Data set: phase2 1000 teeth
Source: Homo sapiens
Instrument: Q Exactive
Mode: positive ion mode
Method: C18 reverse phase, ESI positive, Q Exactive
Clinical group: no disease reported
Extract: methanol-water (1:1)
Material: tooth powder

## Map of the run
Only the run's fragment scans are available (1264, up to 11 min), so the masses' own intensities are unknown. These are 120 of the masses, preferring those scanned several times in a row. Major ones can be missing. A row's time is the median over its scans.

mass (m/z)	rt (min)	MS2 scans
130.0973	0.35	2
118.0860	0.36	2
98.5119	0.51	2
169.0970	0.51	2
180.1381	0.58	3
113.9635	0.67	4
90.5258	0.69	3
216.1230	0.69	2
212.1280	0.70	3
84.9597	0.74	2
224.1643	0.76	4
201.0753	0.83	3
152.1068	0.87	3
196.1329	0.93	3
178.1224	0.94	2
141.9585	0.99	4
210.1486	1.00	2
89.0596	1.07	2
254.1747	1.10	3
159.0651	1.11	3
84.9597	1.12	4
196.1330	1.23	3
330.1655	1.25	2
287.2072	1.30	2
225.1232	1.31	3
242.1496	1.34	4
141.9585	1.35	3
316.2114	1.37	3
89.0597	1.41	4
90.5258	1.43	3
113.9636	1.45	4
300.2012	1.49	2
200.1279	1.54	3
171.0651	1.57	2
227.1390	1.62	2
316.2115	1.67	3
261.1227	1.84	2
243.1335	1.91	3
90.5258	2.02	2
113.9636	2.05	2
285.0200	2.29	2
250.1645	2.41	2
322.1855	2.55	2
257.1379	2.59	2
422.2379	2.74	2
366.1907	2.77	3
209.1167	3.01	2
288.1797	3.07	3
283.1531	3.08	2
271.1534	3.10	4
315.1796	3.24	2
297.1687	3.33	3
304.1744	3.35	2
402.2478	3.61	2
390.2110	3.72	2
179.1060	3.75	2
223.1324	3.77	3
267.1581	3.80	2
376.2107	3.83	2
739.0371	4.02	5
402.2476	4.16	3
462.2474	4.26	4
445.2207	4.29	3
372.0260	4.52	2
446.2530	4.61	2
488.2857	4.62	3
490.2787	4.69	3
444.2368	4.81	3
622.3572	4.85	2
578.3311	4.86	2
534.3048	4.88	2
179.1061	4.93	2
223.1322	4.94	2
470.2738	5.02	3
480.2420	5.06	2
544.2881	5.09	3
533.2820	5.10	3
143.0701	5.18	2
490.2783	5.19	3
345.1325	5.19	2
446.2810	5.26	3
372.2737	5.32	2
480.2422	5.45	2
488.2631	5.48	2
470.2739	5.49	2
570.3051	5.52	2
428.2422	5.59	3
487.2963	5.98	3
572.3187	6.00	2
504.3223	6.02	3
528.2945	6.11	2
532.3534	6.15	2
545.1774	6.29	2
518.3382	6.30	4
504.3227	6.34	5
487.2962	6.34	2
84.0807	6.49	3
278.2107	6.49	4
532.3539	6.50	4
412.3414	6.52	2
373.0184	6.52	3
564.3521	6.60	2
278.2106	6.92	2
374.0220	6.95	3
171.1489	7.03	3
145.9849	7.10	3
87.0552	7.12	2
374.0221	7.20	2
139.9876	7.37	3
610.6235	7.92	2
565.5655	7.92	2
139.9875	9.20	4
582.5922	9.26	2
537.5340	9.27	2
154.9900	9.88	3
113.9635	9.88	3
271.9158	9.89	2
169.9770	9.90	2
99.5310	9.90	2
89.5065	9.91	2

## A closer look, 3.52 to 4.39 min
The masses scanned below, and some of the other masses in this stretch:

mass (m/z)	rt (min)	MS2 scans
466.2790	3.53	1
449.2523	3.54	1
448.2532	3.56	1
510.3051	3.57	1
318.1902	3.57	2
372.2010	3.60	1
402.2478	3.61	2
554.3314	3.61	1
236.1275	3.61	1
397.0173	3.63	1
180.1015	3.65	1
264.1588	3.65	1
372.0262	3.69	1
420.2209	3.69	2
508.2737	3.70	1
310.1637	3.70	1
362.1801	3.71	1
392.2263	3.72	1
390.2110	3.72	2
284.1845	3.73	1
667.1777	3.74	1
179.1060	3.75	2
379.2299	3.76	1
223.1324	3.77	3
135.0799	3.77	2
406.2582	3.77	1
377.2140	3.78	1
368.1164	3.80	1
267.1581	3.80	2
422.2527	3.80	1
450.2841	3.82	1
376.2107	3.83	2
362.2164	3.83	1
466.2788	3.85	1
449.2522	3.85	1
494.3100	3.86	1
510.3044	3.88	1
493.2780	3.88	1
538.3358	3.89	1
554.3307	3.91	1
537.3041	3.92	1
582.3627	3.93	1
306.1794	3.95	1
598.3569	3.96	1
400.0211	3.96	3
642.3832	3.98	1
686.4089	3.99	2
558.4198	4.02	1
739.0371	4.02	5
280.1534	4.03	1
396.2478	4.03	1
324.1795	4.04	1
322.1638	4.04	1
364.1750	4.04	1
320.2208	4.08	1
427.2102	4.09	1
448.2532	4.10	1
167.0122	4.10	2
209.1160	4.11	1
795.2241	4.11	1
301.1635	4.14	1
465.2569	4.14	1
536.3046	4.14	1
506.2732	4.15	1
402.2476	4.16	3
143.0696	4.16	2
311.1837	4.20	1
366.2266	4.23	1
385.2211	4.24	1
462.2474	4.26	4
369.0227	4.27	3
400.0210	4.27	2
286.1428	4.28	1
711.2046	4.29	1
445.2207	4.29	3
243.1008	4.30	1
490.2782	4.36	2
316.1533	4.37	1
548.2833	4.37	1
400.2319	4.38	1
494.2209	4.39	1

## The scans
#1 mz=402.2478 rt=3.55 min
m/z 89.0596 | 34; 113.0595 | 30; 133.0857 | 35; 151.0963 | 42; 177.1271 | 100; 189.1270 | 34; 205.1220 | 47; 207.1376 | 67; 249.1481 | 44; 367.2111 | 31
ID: Ion formula probably C20H36NO7+.
Peak assignments:
89.0596 C4H9O2+
113.0595 C6H9O2+
133.0857 C6H13O3+
151.0963 C6H15O4+
177.1271 C12H17O+
189.1270 C13H17O+
205.1220 C13H17O2+
207.1376 C13H19O2+ (C7H17NO5 lost)
367.2111 C20H31O6+ (H2O + NH3 lost)

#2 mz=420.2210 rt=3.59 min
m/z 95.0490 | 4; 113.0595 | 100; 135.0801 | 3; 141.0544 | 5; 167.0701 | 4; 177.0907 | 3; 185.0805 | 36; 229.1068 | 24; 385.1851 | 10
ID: Ion C19H34NO9+, likely [M+NH4]+ of C19H30O9; structure open.
Peak assignments:
95.0490 C6H7O+
113.0595 C6H9O2+
141.0544 C7H9O3+
167.0701 C9H11O3+
185.0805 C9H13O4+
229.1068 C11H17O5+ (C8H17NO4 lost)
385.1851 C19H29O8+ (H2O + NH3 lost)

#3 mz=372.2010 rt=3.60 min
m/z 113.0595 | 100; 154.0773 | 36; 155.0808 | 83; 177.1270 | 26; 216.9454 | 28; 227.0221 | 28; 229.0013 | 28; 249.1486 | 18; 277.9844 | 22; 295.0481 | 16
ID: Ion formula probably C18H30NO7+.

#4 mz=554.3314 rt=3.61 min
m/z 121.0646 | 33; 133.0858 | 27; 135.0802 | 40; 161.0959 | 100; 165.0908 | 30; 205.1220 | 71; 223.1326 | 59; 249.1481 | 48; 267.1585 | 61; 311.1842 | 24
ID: Ion C29H48NO9+, likely [M+NH4]+ of C29H44O9; structure open. Class: Benzene and substituted derivatives.
Structure candidates for C29H44O9 [M+NH4]+, most likely first:
CC(C)(c1ccc(OCCOCCOCCO)cc1)c1ccc(OCCOCCOCCOCCO)cc1 (in silico), p=0.16
CC(C)(c1ccc(OCCOCCOCCO)cc1)c1ccc(OCCOCCOCCO)c(CCO)c1, p=0.06
other, p=0.78
Peak assignments:
121.0646 C8H9O+
133.0858 C6H13O3+
135.0802 C9H11O+
161.0959 C11H13O+
165.0908 C10H13O2+
205.1220 C13H17O2+
223.1326 C13H19O3+
249.1481 C15H21O3+
267.1585 C15H23O4+
311.1842 C17H27O5+

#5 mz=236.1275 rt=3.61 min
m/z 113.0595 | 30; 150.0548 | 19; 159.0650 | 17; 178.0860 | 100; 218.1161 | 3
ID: Ion C13H18NO3+, likely [M+H]+ of C13H17NO3; structure open.
Structure candidates for C13H17NO3 [M+H]+, most likely first:
ethyl 4-(3-oxobutylamino)benzoate, CCOC(=O)c1ccc(NCCC(C)=O)cc1, p=0.31
CC(=O)CC(C)NC(C(=O)O)c1ccccc1, p=0.12
N-(4-methoxyphenyl)-5-oxohexanamide, COc1ccc(NC(=O)CCCC(C)=O)cc1, p=0.09
other, p=0.48
Peak assignments:
113.0595 C6H9O2+ (C7H9NO lost)
150.0548 C8H8NO2+ (C5H10O lost)
178.0860 C10H12NO2+ (C3H6O lost)

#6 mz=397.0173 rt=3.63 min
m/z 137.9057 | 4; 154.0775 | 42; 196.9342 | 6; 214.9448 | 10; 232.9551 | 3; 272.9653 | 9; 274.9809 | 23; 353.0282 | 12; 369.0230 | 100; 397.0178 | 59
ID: Losses from the precursor: CO to 369.0230, CO2 to 353.0282. Candidate ion formulas, none certain: C19H14BrN2O3+, score 0.39.

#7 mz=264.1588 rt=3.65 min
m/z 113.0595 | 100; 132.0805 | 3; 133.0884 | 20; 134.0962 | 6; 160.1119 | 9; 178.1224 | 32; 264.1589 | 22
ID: Ion formula C15H22NO3+; adduct and structure open.
Peak assignments:
113.0595 C6H9O2+ (C9H13NO lost)
134.0962 C9H12N+ (C6H10O3 lost)
160.1119 C11H14N+ (C4H8O3 lost)
178.1224 C11H16NO+ (C4H6O2 lost)
264.1589 C15H22NO3+ precursor

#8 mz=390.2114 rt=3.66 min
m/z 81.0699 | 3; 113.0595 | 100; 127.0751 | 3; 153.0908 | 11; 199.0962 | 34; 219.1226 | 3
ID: Ion C18H32NO8+, likely [M+NH4]+ of C18H28O8; structure open. Class: Carboxylic acids and derivatives.
Structure candidates for C18H28O8 [M+NH4]+, most likely first:
C=C(C)C(=O)OCCOCCOCCOC(=O)C1CCCCC1C(=O)O (in silico), p=0.08
C=C(C)C(=O)OCCOCCOCCOC(=O)C1CCC(C(=O)O)CC1 (in silico), p=0.08
other, p=0.84
Peak assignments:
113.0595 C6H9O2+
153.0908 C9H13O2+
199.0962 C10H15O4+ (C8H17NO4 lost)

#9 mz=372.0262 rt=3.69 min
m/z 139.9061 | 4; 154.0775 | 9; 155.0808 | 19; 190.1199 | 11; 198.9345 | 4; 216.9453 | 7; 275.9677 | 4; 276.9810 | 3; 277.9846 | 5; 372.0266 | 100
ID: Reads as inorganic or metal-containing ion.

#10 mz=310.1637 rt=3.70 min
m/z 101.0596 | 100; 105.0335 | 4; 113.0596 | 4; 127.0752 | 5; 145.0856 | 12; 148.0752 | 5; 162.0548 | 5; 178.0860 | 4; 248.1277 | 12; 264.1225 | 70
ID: Ion formula C16H24NO5+; adduct and structure open.
Peak assignments:
101.0596 C5H9O2+
105.0335 C7H5O+
113.0596 C6H9O2+ (C10H15NO3 lost)
127.0752 C7H11O2+ (C9H13NO3 lost)
145.0856 C7H13O3+ (C9H11NO2 lost)
148.0752 C9H10NO+ (C7H14O4 lost)
162.0548 C9H8NO2+ (C7H16O3 lost)
178.0860 C10H12NO2+ (C6H12O3 lost)
248.1277 C14H18NO3+ (C2H6O2 lost)
264.1225 C14H18NO4+ (C2H6O lost)

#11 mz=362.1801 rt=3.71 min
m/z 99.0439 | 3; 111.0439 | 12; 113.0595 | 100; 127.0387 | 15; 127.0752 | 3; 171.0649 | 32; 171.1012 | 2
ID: Ion C16H28NO8+, likely [M+NH4]+ of C16H24O8; structure open. Class: Carboxylic acids and derivatives.
Peak assignments:
111.0439 C6H7O2+
113.0595 C6H9O2+
127.0387 C6H7O3+
171.0649 C8H11O4+ (C8H17NO4 lost)

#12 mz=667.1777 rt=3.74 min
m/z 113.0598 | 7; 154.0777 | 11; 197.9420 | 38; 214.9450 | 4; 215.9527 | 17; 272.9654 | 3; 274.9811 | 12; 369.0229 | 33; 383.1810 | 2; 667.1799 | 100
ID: Low-mass fragments fit 113.0598 C6H9O2+.

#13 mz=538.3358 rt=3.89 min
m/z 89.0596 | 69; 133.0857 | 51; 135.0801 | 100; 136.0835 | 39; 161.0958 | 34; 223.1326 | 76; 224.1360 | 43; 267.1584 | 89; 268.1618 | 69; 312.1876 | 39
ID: Low-mass fragments fit 135.0801 C9H11O+, 133.0857 C6H13O3+, 89.0596 C4H9O2+. Often a marker: 133.0857 (polyethylene glycol unit), 89.0596 (polyethylene glycol unit); isomers are possible.

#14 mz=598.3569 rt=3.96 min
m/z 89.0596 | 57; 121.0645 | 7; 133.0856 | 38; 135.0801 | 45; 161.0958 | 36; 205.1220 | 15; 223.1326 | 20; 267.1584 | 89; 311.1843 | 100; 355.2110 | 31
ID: [M+NH4]+ of C31H48O10; a weak lead is CC(C)(c1ccc(OCCOCCOCCOCCO)cc1)c1ccc(OCCOCCOCCOCCO)cc1 or something close to it. Class: Benzene and substituted derivatives.
Structure candidates for C31H48O10 [M+NH4]+, most likely first:
CC(C)(c1ccc(OCCOCCOCCOCCO)cc1)c1ccc(OCCOCCOCCOCCO)cc1, p=0.37
CCC(c1ccc(OCCOCCOCCOCCO)cc1)c1ccc(OCCOCCOCCOCCO)cc1, p=0.07
CC(C)(c1ccc(OCCOCCOCCO)cc1)c1ccc(OCCOCCOCCOCCO)c(CCO)c1, p=0.03
other, p=0.53
Peak assignments:
89.0596 C4H9O2+
121.0645 C8H9O+
133.0856 C6H13O3+
135.0801 C9H11O+
161.0958 C11H13O+
205.1220 C13H17O2+
223.1326 C13H19O3+
267.1584 C15H23O4+
311.1843 C17H27O5+
355.2110 C19H31O6+

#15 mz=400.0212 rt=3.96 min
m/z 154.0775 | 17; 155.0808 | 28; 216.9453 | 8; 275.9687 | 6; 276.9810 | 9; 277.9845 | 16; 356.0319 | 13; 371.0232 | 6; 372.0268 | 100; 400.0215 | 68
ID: Losses from the precursor: CO to 372.0268, CO2 to 356.0319.

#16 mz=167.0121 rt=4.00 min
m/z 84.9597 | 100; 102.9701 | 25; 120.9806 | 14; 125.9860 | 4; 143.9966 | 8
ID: Reads as inorganic or metal-containing ion.

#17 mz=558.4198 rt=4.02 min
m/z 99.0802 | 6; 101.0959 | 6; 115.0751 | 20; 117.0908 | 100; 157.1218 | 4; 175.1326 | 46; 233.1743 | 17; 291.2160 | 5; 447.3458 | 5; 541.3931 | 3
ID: [M+NH4]+ of C27H56O10; best candidate, uncertain: PPG (9), CC(O)COC(C)COC(C)COC(C)COC(C)COC(C)COC(C)COC(C)COC(C)CO. Class: Organooxygen compounds.
Structure candidates for C27H56O10 [M+NH4]+, most likely first:
PPG (9), CC(O)COC(C)COC(C)COC(C)COC(C)COC(C)COC(C)COC(C)COC(C)CO, p=0.67
other, p=0.33
Peak assignments:
99.0802 C6H11O+
101.0959 C6H13O+
115.0751 C6H11O2+
117.0908 C6H13O2+
175.1326 C9H19O3+
233.1743 C12H25O4+
291.2160 C15H31O5+

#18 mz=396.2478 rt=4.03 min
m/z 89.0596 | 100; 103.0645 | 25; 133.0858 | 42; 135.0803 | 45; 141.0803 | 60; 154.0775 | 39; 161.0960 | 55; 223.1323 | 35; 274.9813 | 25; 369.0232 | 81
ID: Low-mass fragments fit 135.0803 C9H11O+, 133.0858 C6H13O3+, 89.0596 C4H9O2+. Often a marker: 133.0858 (polyethylene glycol unit), 89.0596 (polyethylene glycol unit); isomers are possible.

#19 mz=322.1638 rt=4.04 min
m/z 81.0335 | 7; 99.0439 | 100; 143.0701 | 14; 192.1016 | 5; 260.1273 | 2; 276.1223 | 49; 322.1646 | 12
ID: Ion formula probably C17H24NO5+.
Peak assignments:
81.0335 C5H5O+
99.0439 C5H7O2+
143.0701 C7H11O3+ (C10H13NO2 lost)
192.1016 C11H14NO2+ (C6H10O3 lost)
276.1223 C15H18NO4+ (C2H6O lost)
322.1646 C17H24NO5+ precursor

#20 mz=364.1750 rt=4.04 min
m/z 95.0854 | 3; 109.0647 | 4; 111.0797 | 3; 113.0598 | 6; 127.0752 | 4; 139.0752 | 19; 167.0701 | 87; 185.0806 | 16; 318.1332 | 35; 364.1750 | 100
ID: Ion formula C19H26NO6+; adduct and structure open. Class: Benzene and substituted derivatives.
Peak assignments:
109.0647 C7H9O+
113.0598 C6H9O2+
127.0752 C7H11O2+
139.0752 C8H11O2+
167.0701 C9H11O3+ (C10H15NO3 lost)
185.0806 C9H13O4+ (C10H13NO2 lost)
318.1332 C17H20NO5+ (C2H6O lost)
364.1750 C19H26NO6+ precursor

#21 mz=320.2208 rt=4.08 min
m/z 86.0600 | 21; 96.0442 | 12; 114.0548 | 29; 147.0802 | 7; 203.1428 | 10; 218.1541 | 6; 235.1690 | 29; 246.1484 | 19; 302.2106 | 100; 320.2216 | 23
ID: Ion C19H30NO3+, likely [M+H]+ of C19H29NO3; structure open.
Structure candidates for C19H29NO3 [M+H]+, most likely first:
CC(C)(C)c1cc(C(O)C2CCNC2=O)cc(C(C)(C)C)c1O (in silico), p=0.19
CC(C)(C)c1cc(C2CCNC2C(=O)O)cc(C(C)(C)C)c1O, p=0.05
other, p=0.76
Peak assignments:
86.0600 C4H8NO+
96.0442 C5H6NO+
114.0548 C5H8NO2+
147.0802 C10H11O+ (C9H19NO2 lost)
203.1428 C14H19O+ (C5H11NO2 lost)
218.1541 C14H20NO+ (C5H10O2 lost)
235.1690 C15H23O2+ (C4H7NO lost)
246.1484 C15H20NO2+ (C4H10O lost)
302.2106 C19H28NO2+ (H2O lost)
320.2216 C19H30NO3+ precursor

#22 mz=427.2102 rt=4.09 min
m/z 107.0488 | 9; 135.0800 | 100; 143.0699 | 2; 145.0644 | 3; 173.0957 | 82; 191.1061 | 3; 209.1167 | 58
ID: [M+H]+ of C25H30O6; a weak lead is C=C(C)C(=O)OCC(O)COc1ccc(C(C)(C)c2ccc(OCC3CO3)cc2)cc1 or something close to it. Class: Benzene and substituted derivatives.
Structure candidates, most likely first:
C=C(C)C(=O)OCC(O)COc1ccc(C(C)(C)c2ccc(OCC3CO3)cc2)cc1 as [M+H]+, p=0.15
C=C(C)C(=O)OCC(O)COc1ccc(C(C)(C)c2ccc(OCC(O)CO)cc2)cc1 as [M+H-H2O]+ (in silico), p=0.03
other, p=0.82
Peak assignments:
107.0488 C7H7O+
135.0800 C9H11O+
173.0957 C12H13O+
209.1167 C12H17O3+

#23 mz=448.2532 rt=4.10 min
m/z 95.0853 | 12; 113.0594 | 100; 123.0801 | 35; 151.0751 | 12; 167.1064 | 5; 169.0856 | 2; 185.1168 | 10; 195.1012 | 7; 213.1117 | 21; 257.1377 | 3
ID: Ion C21H38NO9+, likely [M+NH4]+ of C21H34O9; structure open. Class: Carboxylic acids and derivatives.
Peak assignments:
95.0853 C7H11+
113.0594 C6H9O2+
123.0801 C8H11O+
151.0751 C9H11O2+
167.1064 C10H15O2+
185.1168 C10H17O3+
195.1012 C11H15O3+
213.1117 C11H17O4+

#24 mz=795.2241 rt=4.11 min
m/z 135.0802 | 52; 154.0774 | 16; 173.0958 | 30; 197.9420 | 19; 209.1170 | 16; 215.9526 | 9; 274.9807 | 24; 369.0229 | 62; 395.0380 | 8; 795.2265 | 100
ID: Low-mass fragments fit 135.0802 C9H11O+.

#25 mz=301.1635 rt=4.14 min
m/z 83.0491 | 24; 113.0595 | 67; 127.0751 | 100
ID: Ion C15H25O6+, likely [M+H]+ of C15H24O6; structure open.
Structure candidates for C15H24O6 [M+H]+, most likely first:
C=C(C)C(=O)OCCOCCOCCOC(=O)C(C)=CC (in silico), p=0.20
other, p=0.80
Peak assignments:
83.0491 C5H7O+
113.0595 C6H9O2+ (C9H16O4 lost)
127.0751 C7H11O2+ (C8H14O4 lost)

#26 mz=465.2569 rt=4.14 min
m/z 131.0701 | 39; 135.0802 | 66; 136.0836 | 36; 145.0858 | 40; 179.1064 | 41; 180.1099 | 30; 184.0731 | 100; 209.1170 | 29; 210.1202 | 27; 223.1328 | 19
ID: Low-mass fragments fit 145.0858 C7H13O3+, 135.0802 C9H11O+, 131.0701 C6H11O3+.

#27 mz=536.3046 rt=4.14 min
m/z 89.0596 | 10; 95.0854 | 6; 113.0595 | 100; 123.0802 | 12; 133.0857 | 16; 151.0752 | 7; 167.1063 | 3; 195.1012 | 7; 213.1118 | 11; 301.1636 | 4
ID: Ion C25H46NO11+, likely [M+NH4]+ of C25H42O11; structure open. Class: Carboxylic acids and derivatives.
Peak assignments:
89.0596 C4H9O2+
95.0854 C7H11+
113.0595 C6H9O2+
123.0802 C8H11O+
133.0857 C6H13O3+
151.0752 C9H11O2+
195.1012 C11H15O3+
213.1118 C11H17O4+

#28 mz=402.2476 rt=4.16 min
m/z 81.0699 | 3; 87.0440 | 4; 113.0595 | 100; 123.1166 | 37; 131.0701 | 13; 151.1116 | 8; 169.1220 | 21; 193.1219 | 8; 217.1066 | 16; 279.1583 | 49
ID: Ion C20H36NO7+, likely [M+NH4]+ of C20H32O7; structure open.
Peak assignments:
113.0595 C6H9O2+
123.1166 C9H15+
131.0701 C6H11O3+
151.1116 C10H15O+
169.1220 C10H17O2+
193.1219 C12H17O2+
217.1066 C10H17O5+ (C10H19NO2 lost)

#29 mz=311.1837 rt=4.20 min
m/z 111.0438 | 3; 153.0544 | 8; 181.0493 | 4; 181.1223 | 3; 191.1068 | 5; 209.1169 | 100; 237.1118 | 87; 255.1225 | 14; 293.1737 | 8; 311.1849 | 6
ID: Ion C17H27O5+, likely [M+H]+ of C17H26O5; structure open.
Peak assignments:
153.0544 C8H9O3+ (C9H18O2 lost)
191.1068 C12H15O2+ (C5H12O3 lost)
209.1169 C12H17O3+ (C5H10O2 lost)
237.1118 C13H17O4+ (C4H10O lost)
255.1225 C13H19O5+ (C4H8 lost)
293.1737 C17H25O4+ (H2O lost)
311.1849 C17H27O5+ precursor

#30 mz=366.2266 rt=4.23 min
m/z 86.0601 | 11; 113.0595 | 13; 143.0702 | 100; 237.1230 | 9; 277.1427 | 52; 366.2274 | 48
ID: Ion formula probably C20H32NO5+.
Peak assignments:
86.0601 C4H8NO+
113.0595 C6H9O2+
143.0702 C7H11O3+
277.1427 C16H21O4+ (C4H11NO lost)
366.2274 C20H32NO5+ precursor

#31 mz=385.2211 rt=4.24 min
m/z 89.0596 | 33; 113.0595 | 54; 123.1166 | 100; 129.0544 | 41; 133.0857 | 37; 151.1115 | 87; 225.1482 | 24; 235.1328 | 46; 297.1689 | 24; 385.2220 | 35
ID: Ion formula probably C20H33O7+.
Peak assignments:
89.0596 C4H9O2+
113.0595 C6H9O2+
123.1166 C9H15+
129.0544 C6H9O3+
133.0857 C6H13O3+
151.1115 C10H15O+
225.1482 C13H21O3+ (C7H12O4 lost)
235.1328 C14H19O3+ (C6H14O4 lost)
297.1689 C16H25O5+ (C4H8O2 lost)
385.2220 C20H33O7+ precursor

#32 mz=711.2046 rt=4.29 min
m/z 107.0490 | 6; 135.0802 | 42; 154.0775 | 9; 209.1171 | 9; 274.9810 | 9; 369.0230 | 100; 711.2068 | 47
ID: Low-mass fragments fit 135.0802 C9H11O+, 107.0490 C7H7O+.

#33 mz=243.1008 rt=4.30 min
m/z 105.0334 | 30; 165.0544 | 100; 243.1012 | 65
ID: Ion C15H15O3+, likely [M+H]+ of C15H14O3; structure open. Class: Benzene and substituted derivatives.
Peak assignments:
105.0334 C7H5O+ (C8H10O2 lost)
165.0544 C9H9O3+ (C6H6 lost)
243.1012 C15H15O3+ precursor

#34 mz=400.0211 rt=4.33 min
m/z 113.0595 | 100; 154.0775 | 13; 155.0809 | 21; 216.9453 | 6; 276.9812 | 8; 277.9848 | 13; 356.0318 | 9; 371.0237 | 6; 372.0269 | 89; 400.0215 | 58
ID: Ion formula probably C15H13N3NaO5P2+.
Peak assignments:
113.0595 C6H9O2+
276.9812 C12H7O4P2+ (C3H6N3NaO lost)
277.9848 C8H7N3NaO3P2+ (C7H6O2 lost)
356.0318 C14H13N3NaO3P2+ (CO2 lost)
372.0269 C14H13N3NaO4P2+ (CO lost)
400.0215 C15H13N3NaO5P2+ precursor

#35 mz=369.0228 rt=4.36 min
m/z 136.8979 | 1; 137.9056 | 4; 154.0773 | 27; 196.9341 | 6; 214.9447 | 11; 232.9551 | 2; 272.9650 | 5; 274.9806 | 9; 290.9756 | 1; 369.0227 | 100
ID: Reads as inorganic or metal-containing ion.

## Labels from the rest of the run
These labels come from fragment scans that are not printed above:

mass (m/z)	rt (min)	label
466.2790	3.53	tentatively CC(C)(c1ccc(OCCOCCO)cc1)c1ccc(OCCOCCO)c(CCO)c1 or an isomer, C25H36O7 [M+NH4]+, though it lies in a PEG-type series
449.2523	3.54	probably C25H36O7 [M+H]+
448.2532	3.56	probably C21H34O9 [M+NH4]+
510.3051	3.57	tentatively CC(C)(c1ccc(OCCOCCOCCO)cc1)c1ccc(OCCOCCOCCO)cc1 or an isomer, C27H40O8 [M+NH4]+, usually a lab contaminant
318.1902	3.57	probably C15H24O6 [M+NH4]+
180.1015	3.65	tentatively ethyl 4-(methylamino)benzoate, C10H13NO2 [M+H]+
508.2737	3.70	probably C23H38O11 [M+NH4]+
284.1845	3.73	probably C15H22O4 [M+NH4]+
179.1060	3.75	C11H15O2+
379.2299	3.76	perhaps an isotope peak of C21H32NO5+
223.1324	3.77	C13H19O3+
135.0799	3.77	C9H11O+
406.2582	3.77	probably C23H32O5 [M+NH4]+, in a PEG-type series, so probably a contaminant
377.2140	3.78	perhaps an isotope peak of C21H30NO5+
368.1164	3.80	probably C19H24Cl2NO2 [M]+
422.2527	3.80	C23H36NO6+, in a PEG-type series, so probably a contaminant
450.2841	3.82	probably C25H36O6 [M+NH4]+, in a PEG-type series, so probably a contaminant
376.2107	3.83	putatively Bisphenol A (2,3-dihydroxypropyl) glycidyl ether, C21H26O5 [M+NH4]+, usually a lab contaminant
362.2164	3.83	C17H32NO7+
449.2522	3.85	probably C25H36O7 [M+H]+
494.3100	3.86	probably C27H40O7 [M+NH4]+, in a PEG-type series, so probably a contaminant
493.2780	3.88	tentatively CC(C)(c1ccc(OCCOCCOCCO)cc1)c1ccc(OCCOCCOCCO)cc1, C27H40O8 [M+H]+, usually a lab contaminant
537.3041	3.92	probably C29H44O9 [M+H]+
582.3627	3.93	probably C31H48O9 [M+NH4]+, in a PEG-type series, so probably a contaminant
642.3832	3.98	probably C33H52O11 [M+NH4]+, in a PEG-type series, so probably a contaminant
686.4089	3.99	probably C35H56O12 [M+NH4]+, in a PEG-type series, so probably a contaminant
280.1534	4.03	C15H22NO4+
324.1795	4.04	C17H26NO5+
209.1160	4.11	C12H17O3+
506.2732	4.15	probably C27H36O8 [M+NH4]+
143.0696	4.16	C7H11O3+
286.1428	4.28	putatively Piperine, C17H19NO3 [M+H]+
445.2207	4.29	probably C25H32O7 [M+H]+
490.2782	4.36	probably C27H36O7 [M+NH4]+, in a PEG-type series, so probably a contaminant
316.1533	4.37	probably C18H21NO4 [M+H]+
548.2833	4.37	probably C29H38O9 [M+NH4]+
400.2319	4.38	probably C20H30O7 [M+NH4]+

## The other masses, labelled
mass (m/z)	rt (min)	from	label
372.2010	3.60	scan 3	tentatively C18H30NO7+
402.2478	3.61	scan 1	tentatively C20H36NO7+
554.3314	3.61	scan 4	probably C29H44O9 [M+NH4]+, in a PEG-type series, so probably a contaminant
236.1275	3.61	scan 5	probably C13H17NO3 [M+H]+
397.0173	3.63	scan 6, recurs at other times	no label (perhaps background, or a peak's tail)
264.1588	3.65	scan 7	C15H22NO3+
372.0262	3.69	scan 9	probably an inorganic or metal-containing ion
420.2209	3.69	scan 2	probably C19H30O9 [M+NH4]+
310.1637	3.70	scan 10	C16H24NO5+
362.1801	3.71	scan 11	probably C16H24O8 [M+NH4]+
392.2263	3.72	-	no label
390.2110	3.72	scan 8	probably C18H28O8 [M+NH4]+
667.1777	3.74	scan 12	no label
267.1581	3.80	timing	probably [M+H]+ of the molecule that gives 284.1845 (C15H22O4)
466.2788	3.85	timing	probably [M+NH4]+ of the molecule that gives 449.2522 (C25H36O7)
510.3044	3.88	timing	probably [M+NH4]+ of the molecule that gives 493.2780 (C27H40O8), usually a lab contaminant
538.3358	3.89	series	probably an ethoxylated polymer, one of a series 44.026 Da apart in neutral mass
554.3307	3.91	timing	probably [M+NH4]+ of the molecule that gives 537.3041 (C29H44O9)
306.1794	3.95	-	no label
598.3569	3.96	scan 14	tentatively CC(C)(c1ccc(OCCOCCOCCOCCO)cc1)c1ccc(OCCOCCOCCOCCO)cc1 or an isomer, C31H48O10 [M+NH4]+, usually a lab contaminant
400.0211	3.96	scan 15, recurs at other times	no label (perhaps background, or a peak's tail)
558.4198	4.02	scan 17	tentatively PPG (9), C27H56O10 [M+NH4]+, usually a lab contaminant
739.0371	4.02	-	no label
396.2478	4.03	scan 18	no label
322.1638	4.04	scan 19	tentatively C17H24NO5+
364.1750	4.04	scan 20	C19H26NO6+
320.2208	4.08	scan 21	probably C19H29NO3 [M+H]+
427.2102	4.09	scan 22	tentatively C=C(C)C(=O)OCC(O)COc1ccc(C(C)(C)c2ccc(OCC3CO3)cc2)cc1 or an isomer, C25H30O6 [M+H]+
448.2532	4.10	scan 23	probably C21H34O9 [M+NH4]+
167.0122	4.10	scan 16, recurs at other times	probably an inorganic or metal-containing ion (perhaps background, or a peak's tail)
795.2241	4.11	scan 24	no label
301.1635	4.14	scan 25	probably C15H24O6 [M+H]+
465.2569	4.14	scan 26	no label
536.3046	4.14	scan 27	probably C25H42O11 [M+NH4]+
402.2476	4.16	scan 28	probably C20H32O7 [M+NH4]+
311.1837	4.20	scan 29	probably C17H26O5 [M+H]+
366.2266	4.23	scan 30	tentatively C20H32NO5+
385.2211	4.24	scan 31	tentatively C20H33O7+
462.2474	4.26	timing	probably [M+NH4]+ of the molecule that gives 445.2207 (C25H32O7)
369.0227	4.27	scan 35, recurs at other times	probably an inorganic or metal-containing ion (perhaps background, or a peak's tail)
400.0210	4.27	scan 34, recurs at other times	tentatively C15H13N3NaO5P2+ (perhaps background, or a peak's tail)
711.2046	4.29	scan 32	no label
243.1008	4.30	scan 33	probably C15H14O3 [M+H]+
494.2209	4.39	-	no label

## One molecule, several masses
- At 3.73 min, 2 masses probably come from one molecule, C15H22O4: 284.1845 [M+NH4]+ and 267.1581 [M+H]+.
- At 3.85 min, 2 masses probably come from one molecule, C25H36O7: 449.2522 [M+H]+ and 466.2788 [M+NH4]+.
- At 3.88 min, 2 masses probably come from one molecule, tentatively CC(C)(c1ccc(OCCOCCOCCO)cc1)c1ccc(OCCOCCOCCO)cc1 (C27H40O8), usually a lab contaminant: 493.2780 [M+H]+ and 510.3044 [M+NH4]+.
- At 3.92 min, 2 masses probably come from one molecule, C29H44O9: 537.3041 [M+H]+ and 554.3307 [M+NH4]+.
- At 4.29 min, 2 masses probably come from one molecule, C25H32O7: 445.2207 [M+H]+ and 462.2474 [M+NH4]+.